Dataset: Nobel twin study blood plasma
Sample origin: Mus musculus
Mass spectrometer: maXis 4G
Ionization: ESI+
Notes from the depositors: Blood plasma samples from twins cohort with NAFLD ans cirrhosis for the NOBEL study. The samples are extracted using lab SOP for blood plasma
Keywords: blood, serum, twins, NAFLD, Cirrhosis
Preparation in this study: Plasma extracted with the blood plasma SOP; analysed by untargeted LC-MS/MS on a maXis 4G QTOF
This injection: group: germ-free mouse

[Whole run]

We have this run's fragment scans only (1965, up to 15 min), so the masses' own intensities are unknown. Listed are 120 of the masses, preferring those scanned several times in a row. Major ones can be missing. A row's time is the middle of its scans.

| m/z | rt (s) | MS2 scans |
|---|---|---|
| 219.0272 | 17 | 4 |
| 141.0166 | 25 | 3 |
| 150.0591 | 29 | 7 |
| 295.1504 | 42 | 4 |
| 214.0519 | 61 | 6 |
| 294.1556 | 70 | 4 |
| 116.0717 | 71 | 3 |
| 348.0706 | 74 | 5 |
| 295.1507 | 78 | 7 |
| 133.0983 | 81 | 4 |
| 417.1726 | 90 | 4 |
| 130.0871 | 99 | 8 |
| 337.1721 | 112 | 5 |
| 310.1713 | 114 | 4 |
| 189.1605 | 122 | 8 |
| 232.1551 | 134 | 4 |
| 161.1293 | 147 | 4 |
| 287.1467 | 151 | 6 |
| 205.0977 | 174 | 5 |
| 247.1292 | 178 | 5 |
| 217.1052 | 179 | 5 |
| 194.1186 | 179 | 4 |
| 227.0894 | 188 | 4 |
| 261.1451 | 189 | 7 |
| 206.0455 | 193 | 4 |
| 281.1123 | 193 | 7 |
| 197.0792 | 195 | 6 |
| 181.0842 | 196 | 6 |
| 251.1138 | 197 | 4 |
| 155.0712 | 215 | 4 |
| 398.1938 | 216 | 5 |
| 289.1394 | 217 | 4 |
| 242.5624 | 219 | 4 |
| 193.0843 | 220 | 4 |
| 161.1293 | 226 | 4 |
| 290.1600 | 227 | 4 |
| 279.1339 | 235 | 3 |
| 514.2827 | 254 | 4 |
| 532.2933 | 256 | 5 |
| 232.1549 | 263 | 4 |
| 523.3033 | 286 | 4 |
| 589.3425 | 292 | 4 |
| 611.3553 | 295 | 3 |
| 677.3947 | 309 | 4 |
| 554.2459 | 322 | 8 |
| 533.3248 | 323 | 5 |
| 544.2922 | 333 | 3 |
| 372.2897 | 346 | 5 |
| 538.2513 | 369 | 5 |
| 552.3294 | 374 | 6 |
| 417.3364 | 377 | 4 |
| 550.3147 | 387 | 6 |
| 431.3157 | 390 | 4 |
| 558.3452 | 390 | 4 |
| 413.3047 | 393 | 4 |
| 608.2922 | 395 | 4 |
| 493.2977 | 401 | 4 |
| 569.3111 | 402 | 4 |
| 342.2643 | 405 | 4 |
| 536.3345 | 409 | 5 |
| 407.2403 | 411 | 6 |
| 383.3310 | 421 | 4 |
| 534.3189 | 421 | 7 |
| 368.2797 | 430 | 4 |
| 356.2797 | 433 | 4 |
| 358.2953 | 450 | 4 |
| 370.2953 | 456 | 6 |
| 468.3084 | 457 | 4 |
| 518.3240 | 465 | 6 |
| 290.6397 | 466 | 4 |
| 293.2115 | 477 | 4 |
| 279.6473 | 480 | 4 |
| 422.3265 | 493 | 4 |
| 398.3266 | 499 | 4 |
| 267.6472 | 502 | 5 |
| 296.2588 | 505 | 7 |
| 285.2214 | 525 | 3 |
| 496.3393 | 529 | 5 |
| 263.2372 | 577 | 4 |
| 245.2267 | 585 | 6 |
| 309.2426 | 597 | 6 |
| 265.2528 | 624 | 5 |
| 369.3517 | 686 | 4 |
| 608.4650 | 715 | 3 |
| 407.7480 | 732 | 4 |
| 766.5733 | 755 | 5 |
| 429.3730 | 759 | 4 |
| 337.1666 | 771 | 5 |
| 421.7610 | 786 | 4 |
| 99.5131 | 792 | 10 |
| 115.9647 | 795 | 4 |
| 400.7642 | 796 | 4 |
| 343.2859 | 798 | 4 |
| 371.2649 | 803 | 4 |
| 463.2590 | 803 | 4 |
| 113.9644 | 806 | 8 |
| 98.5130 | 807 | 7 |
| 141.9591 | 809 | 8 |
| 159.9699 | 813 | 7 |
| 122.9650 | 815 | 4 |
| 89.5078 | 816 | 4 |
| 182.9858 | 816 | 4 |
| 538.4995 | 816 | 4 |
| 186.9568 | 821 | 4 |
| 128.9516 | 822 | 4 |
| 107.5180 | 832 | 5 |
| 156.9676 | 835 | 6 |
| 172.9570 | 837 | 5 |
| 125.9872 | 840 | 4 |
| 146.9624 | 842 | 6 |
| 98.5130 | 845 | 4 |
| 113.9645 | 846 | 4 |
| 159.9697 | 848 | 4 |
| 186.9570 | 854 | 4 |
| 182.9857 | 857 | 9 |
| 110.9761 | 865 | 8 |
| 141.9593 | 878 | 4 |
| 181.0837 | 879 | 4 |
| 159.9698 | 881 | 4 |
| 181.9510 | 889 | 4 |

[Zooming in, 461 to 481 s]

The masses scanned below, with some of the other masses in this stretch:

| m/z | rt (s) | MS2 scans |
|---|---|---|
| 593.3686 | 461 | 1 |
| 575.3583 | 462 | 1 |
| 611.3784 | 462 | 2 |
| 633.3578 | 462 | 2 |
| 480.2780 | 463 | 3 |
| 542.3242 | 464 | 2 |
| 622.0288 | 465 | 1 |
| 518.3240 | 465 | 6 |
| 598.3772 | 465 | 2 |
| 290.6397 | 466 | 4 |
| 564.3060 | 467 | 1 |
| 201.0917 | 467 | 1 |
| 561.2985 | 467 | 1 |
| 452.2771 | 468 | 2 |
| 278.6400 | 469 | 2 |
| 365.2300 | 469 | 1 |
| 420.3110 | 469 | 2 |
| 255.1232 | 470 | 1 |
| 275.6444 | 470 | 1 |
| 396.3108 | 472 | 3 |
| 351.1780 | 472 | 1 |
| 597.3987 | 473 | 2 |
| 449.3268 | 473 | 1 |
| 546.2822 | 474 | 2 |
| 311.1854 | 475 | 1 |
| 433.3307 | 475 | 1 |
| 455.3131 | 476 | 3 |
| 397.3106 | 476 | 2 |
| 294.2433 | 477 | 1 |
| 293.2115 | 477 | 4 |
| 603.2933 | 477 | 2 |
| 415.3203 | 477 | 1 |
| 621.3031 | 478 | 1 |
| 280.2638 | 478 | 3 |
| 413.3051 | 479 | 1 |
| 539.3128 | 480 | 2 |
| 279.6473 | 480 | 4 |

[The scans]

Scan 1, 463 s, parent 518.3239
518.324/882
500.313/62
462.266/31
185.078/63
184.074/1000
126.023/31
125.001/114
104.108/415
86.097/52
[M+H]+ of LPC 18:3, C26H48NO7P (rule-based lipid annotation).
Peak formulas, by exact mass:
m/z 86.097 C5H12N+
m/z 104.108 C5H14NO+
m/z 125.001 C2H6O4P+
m/z 184.074 C5H15NO4P+
m/z 518.324 C26H49NO7P+ (precursor)

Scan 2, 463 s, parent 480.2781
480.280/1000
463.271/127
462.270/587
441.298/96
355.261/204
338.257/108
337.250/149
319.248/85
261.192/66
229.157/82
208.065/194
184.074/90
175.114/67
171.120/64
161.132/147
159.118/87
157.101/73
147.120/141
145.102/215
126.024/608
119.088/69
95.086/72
The ion is C26H42NO5S+.
Peak formulas, by exact mass:
m/z 95.086 C7H11+
m/z 126.024 C2H8NO3S+
m/z 145.102 C11H13+
m/z 159.118 C12H15+
m/z 208.065 C7H14NO4S+
m/z 319.248 C21H35S+
m/z 462.270 C26H40NO4S+
m/z 480.280 C26H42NO5S+ (precursor)

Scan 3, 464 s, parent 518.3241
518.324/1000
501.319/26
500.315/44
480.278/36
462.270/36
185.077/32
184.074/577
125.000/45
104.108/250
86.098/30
Fragments are those of a lysophosphatidylcholine. Mass fits LPC 18:3, C26H48NO7P, as [M+H]+. Double-bond position and branching are not determined.
Peak formulas, by exact mass:
m/z 86.098 C5H12N+
m/z 104.108 C5H14NO+
m/z 125.000 C2H6O4P+
m/z 184.074 C5H15NO4P+
m/z 500.315 C26H47NO6P+
m/z 518.324 C26H49NO7P+ (precursor)

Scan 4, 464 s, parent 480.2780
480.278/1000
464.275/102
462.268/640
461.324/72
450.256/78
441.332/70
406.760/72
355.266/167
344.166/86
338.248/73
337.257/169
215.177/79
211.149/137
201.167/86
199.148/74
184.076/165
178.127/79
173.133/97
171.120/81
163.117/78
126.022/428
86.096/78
The ion is C26H42NO5S+.
Peak formulas, by exact mass:
m/z 126.022 C2H8NO3S+
m/z 173.133 C13H17+
m/z 178.127 C8H20NOS+
m/z 211.149 C16H19+
m/z 337.257 C21H37OS+
m/z 338.248 C23H32NO+
m/z 344.166 C17H28O5S+•
m/z 355.266 C24H35O2+
m/z 462.268 C26H40NO4S+
m/z 480.278 C26H42NO5S+ (precursor)

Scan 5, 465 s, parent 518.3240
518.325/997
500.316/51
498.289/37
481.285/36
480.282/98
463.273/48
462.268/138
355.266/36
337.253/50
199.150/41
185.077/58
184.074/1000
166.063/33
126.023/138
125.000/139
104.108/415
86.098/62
Level 3: LPC 18:3 | C26H48NO7P | [M+H]+.
Peak formulas, by exact mass:
m/z 104.108 C5H14NO+
m/z 125.000 C2H6O4P+
m/z 184.074 C5H15NO4P+
m/z 500.316 C26H47NO6P+
m/z 518.325 C26H49NO7P+ (precursor)

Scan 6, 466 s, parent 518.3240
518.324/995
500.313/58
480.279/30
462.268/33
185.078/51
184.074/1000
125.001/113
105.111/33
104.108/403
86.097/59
Fragments are those of a lysophosphatidylcholine. Mass fits LPC 18:3, C26H48NO7P, as [M+H]+. Double-bond position and branching are not determined.
Peak formulas, by exact mass:
m/z 86.097 C5H12N+
m/z 104.108 C5H14NO+
m/z 125.001 C2H6O4P+
m/z 184.074 C5H15NO4P+
m/z 518.324 C26H49NO7P+ (precursor)

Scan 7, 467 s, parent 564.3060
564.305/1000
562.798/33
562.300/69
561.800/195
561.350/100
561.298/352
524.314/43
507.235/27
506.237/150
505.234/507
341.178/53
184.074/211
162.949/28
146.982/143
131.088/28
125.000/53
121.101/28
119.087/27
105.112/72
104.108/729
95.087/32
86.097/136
Precursor loses C3H9N to 505.234. By mass alone: 104.108 C5H14NO+, 86.097 C5H12N+. Commonly read as 104.108 (choline), though other structures fit.

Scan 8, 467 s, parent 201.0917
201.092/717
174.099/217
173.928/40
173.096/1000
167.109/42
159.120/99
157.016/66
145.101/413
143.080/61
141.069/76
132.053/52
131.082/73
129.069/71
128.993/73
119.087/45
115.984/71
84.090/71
The ion is C13H13O2+. Another ion of the same compound would help confirm this.
Peak formulas, by exact mass:
m/z 173.096 C12H13O+
m/z 201.092 C13H13O2+ (precursor)

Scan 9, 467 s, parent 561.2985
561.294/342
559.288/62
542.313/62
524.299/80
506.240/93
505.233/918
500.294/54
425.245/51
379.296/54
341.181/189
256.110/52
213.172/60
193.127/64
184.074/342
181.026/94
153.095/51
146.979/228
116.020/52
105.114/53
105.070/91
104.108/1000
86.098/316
By mass alone: 105.070 C8H9+, 104.108 C5H14NO+. Commonly read as 104.108 (choline), though other structures fit.

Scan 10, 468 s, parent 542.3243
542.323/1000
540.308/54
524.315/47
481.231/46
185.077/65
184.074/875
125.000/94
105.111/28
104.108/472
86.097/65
[M+H]+ of LPC 20:5, C28H48NO7P (rule-based lipid annotation).
Peak formulas, by exact mass:
m/z 86.097 C5H12N+
m/z 104.108 C5H14NO+
m/z 125.000 C2H6O4P+
m/z 184.074 C5H15NO4P+
m/z 524.315 C28H47NO6P+
m/z 542.323 C28H49NO7P+ (precursor)

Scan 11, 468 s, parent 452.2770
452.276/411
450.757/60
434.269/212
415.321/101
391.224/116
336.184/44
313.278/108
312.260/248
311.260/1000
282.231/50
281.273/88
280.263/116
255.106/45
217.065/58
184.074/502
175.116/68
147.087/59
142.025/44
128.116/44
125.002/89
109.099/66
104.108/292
The ion is C21H43NO7P+. Class: Glycerophospholipids.
Peak formulas, by exact mass:
m/z 104.108 C5H14NO+
m/z 184.074 C5H15NO4P+
m/z 311.260 C19H35O3+
m/z 434.269 C21H41NO6P+
m/z 452.276 C21H43NO7P+ (precursor)

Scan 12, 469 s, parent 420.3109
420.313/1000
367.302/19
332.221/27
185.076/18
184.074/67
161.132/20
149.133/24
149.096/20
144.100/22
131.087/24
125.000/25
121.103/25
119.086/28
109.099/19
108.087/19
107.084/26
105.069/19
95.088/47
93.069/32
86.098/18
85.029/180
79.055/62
Candidate ion formulas, none certain: C25H42NO4+, score 0.71. If right, neutral C25H41NO4, [M+H]+. If C25H42NO4+: assigned product ions: 149.133 C11H17+, 149.096 C10H13O+, 131.087 C10H11+, 119.086 C9H11+, 86.098 C5H12N+, 85.029 C4H5O2+, 79.055 C6H7+.

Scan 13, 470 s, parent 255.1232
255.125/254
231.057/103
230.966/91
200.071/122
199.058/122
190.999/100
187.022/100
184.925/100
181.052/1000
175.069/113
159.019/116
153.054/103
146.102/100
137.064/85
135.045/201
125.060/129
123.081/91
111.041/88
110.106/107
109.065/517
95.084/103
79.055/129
Ion formula probably C13H19O5+. A better scan would help confirm this. Much of the strong signal is not assigned to this ion.

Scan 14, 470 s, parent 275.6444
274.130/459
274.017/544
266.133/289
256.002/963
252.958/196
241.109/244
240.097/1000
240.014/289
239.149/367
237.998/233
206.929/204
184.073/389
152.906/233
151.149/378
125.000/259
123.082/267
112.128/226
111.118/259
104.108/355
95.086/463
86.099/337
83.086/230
Unknown.

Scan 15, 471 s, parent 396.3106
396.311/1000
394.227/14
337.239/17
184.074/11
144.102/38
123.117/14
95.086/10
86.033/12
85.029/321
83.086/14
[M+H]+ of CAR 16:2, C23H41NO4 (rule-based lipid annotation).
Peak formulas, by exact mass:
m/z 83.086 C6H11+
m/z 85.029 C4H5O2+
m/z 123.117 C9H15+
m/z 144.102 C7H14NO2+
m/z 337.239 C20H33O4+
m/z 396.311 C23H42NO4+ (precursor)

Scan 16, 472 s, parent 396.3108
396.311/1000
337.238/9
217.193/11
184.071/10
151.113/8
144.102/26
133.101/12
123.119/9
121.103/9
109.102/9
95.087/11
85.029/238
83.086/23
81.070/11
Lipid: CAR 16:2 (C23H41NO4, [M+H]+).
Peak formulas, by exact mass:
m/z 81.070 C6H9+
m/z 83.086 C6H11+
m/z 85.029 C4H5O2+
m/z 95.087 C7H11+
m/z 144.102 C7H14NO2+
m/z 396.311 C23H42NO4+ (precursor)

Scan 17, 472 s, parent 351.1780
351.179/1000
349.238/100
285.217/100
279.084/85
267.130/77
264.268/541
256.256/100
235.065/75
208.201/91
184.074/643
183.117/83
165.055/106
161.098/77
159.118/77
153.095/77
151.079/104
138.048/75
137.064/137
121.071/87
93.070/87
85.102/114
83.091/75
By mass alone: 159.118 C12H15+, 93.070 C7H9+, 85.102 C6H13+.

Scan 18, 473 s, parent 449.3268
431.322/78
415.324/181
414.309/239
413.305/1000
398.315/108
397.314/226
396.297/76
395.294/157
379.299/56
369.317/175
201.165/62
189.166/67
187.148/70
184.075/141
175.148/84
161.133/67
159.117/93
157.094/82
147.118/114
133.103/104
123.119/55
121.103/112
The ion is C27H45O5+.
Peak formulas, by exact mass:
m/z 133.103 C10H13+
m/z 147.118 C11H15+
m/z 161.133 C12H17+
m/z 189.166 C14H21+
m/z 201.165 C15H21+
m/z 369.317 C26H41O+
m/z 413.305 C27H41O3+
Structure candidates, most likely first:
CC(CCC(O)C(C)C(=O)O)C1CCC2C3C(O)C=C4CC(O)CCC4(C)C3CCC12C as [M+H]+, p=0.15
CC(CCC(O)C(C)C(=O)O)C1CCC2C3C(O)CC4CC(O)CCC4(C)C3CC(O)C12C as [M+H-H2O]+, p=0.04
other, p=0.81

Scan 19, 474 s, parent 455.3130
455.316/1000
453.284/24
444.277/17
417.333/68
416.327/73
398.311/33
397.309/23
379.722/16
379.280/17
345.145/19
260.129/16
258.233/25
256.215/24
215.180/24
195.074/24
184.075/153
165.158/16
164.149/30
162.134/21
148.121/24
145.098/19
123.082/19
Not annotated.

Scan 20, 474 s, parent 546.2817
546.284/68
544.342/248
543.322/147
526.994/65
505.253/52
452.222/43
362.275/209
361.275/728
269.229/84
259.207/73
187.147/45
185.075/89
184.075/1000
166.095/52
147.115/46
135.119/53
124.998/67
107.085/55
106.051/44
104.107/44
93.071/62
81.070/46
Ion formula probably C26H45NO9P+.
Peak formulas, by exact mass:
m/z 81.070 C6H9+
m/z 93.071 C7H9+
m/z 104.107 C5H14NO+
m/z 106.051 C3H8NO3+
m/z 107.085 C8H11+
m/z 184.075 C5H15NO4P+
m/z 259.207 C18H27O+
m/z 361.275 C23H37O3+
m/z 452.222 C23H35NO6P+
m/z 546.284 C26H45NO9P+ (precursor)

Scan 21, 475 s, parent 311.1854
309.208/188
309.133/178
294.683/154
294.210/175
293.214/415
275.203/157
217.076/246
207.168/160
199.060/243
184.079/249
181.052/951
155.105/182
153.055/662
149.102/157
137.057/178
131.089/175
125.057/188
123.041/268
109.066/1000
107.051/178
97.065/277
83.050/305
Likely formula C17H26O5 ([M+H]+, ion C17H27O5+). Much of the strong signal is not assigned to this ion.

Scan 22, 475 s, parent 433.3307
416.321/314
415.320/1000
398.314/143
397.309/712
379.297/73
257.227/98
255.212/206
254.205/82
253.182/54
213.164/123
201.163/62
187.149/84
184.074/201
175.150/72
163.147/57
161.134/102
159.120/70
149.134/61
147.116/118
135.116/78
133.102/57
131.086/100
The ion is C27H45O4+. A better scan would help confirm this.

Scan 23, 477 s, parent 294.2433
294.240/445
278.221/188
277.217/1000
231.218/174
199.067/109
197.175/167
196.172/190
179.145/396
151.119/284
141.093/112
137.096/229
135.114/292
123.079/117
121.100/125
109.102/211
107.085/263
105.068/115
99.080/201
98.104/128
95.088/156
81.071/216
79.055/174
The ion is C18H32NO2+.
Peak formulas, by exact mass:
m/z 79.055 C6H7+
m/z 81.071 C6H9+
m/z 99.080 C6H11O+
m/z 107.085 C8H11+
m/z 109.102 C8H13+
m/z 137.096 C9H13O+
m/z 141.093 C8H13O2+
m/z 179.145 C12H19O+
m/z 277.217 C18H29O2+

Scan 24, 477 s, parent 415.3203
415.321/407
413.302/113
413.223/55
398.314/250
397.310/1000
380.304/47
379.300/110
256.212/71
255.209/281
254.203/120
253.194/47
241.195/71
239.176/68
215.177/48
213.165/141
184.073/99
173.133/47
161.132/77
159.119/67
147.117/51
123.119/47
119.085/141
The ion is C27H43O3+. A better scan would help confirm this.
Peak formulas, by exact mass:
m/z 119.085 C9H11+
m/z 147.117 C11H15+
m/z 161.132 C12H17+
m/z 173.133 C13H17+
m/z 213.165 C16H21+
m/z 254.203 C19H26+•
m/z 379.300 C27H39O+
m/z 397.310 C27H41O2+
m/z 415.321 C27H43O3+ (precursor)

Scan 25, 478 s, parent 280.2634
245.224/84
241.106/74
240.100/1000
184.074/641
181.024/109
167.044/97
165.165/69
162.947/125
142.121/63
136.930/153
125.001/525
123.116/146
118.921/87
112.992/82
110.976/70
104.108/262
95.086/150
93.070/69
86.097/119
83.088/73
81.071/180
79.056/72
By mass alone: 165.165 C12H21+, 104.108 C5H14NO+, 95.086 C7H11+, 93.070 C7H9+, 86.097 C5H12N+, 81.071 C6H9+. Commonly read as 104.108 (choline), though other structures fit.

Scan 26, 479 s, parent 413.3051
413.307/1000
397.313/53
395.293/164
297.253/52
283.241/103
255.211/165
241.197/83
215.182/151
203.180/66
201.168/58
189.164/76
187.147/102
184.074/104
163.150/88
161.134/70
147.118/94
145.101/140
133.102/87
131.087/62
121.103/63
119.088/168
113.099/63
By mass alone: 163.150 C12H19+, 161.134 C12H17+, 147.118 C11H15+, 133.102 C10H13+, 131.087 C10H11+.

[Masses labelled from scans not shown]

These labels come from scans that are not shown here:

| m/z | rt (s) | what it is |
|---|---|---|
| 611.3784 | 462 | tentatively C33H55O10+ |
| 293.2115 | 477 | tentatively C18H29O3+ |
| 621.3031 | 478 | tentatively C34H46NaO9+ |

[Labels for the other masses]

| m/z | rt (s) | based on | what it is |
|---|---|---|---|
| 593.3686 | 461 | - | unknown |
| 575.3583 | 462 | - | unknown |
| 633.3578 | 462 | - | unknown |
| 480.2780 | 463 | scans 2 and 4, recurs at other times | C26H42NO5S+ (perhaps background, or a peak's tail) |
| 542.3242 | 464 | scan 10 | LPC 20:5, C28H48NO7P [M+H]+ |
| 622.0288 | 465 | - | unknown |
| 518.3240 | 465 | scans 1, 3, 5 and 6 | LPC 18:3, C26H48NO7P [M+H]+ |
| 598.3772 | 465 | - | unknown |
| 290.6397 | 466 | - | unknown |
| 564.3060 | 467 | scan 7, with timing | probably [M+Na]+ of the molecule that gives 542.3242 (LPC 20:5) |
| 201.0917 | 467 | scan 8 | probably C13H13O2+ |
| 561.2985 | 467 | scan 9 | unknown |
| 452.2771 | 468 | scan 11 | C21H43NO7P+ |
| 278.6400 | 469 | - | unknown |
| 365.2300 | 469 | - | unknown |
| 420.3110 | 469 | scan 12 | unknown |
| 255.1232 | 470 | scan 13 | tentatively C13H19O5+ (the spectrum may be mixed) |
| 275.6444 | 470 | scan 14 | unknown |
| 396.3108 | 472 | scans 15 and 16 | CAR 16:2, C23H41NO4 [M+H]+ |
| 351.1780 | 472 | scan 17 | unknown |
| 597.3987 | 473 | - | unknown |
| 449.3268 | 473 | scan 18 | C27H45O5+ |
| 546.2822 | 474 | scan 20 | tentatively C26H45NO9P+ |
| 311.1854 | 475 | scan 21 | probably C17H26O5 [M+H]+ (the spectrum may be mixed) |
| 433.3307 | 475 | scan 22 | probably C27H45O4+ |
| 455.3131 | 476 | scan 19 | unknown |
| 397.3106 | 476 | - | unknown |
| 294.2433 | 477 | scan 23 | C18H32NO2+ |
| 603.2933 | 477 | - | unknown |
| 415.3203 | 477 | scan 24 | probably C27H43O3+ |
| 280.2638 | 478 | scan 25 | unknown |
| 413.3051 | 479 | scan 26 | unknown |
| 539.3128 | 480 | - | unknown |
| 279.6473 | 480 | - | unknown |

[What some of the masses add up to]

- At 464 s, 2 masses probably come from one molecule, LPC 20:5 (C28H48NO7P): 542.3242 [M+H]+ and 564.3060 [M+Na]+.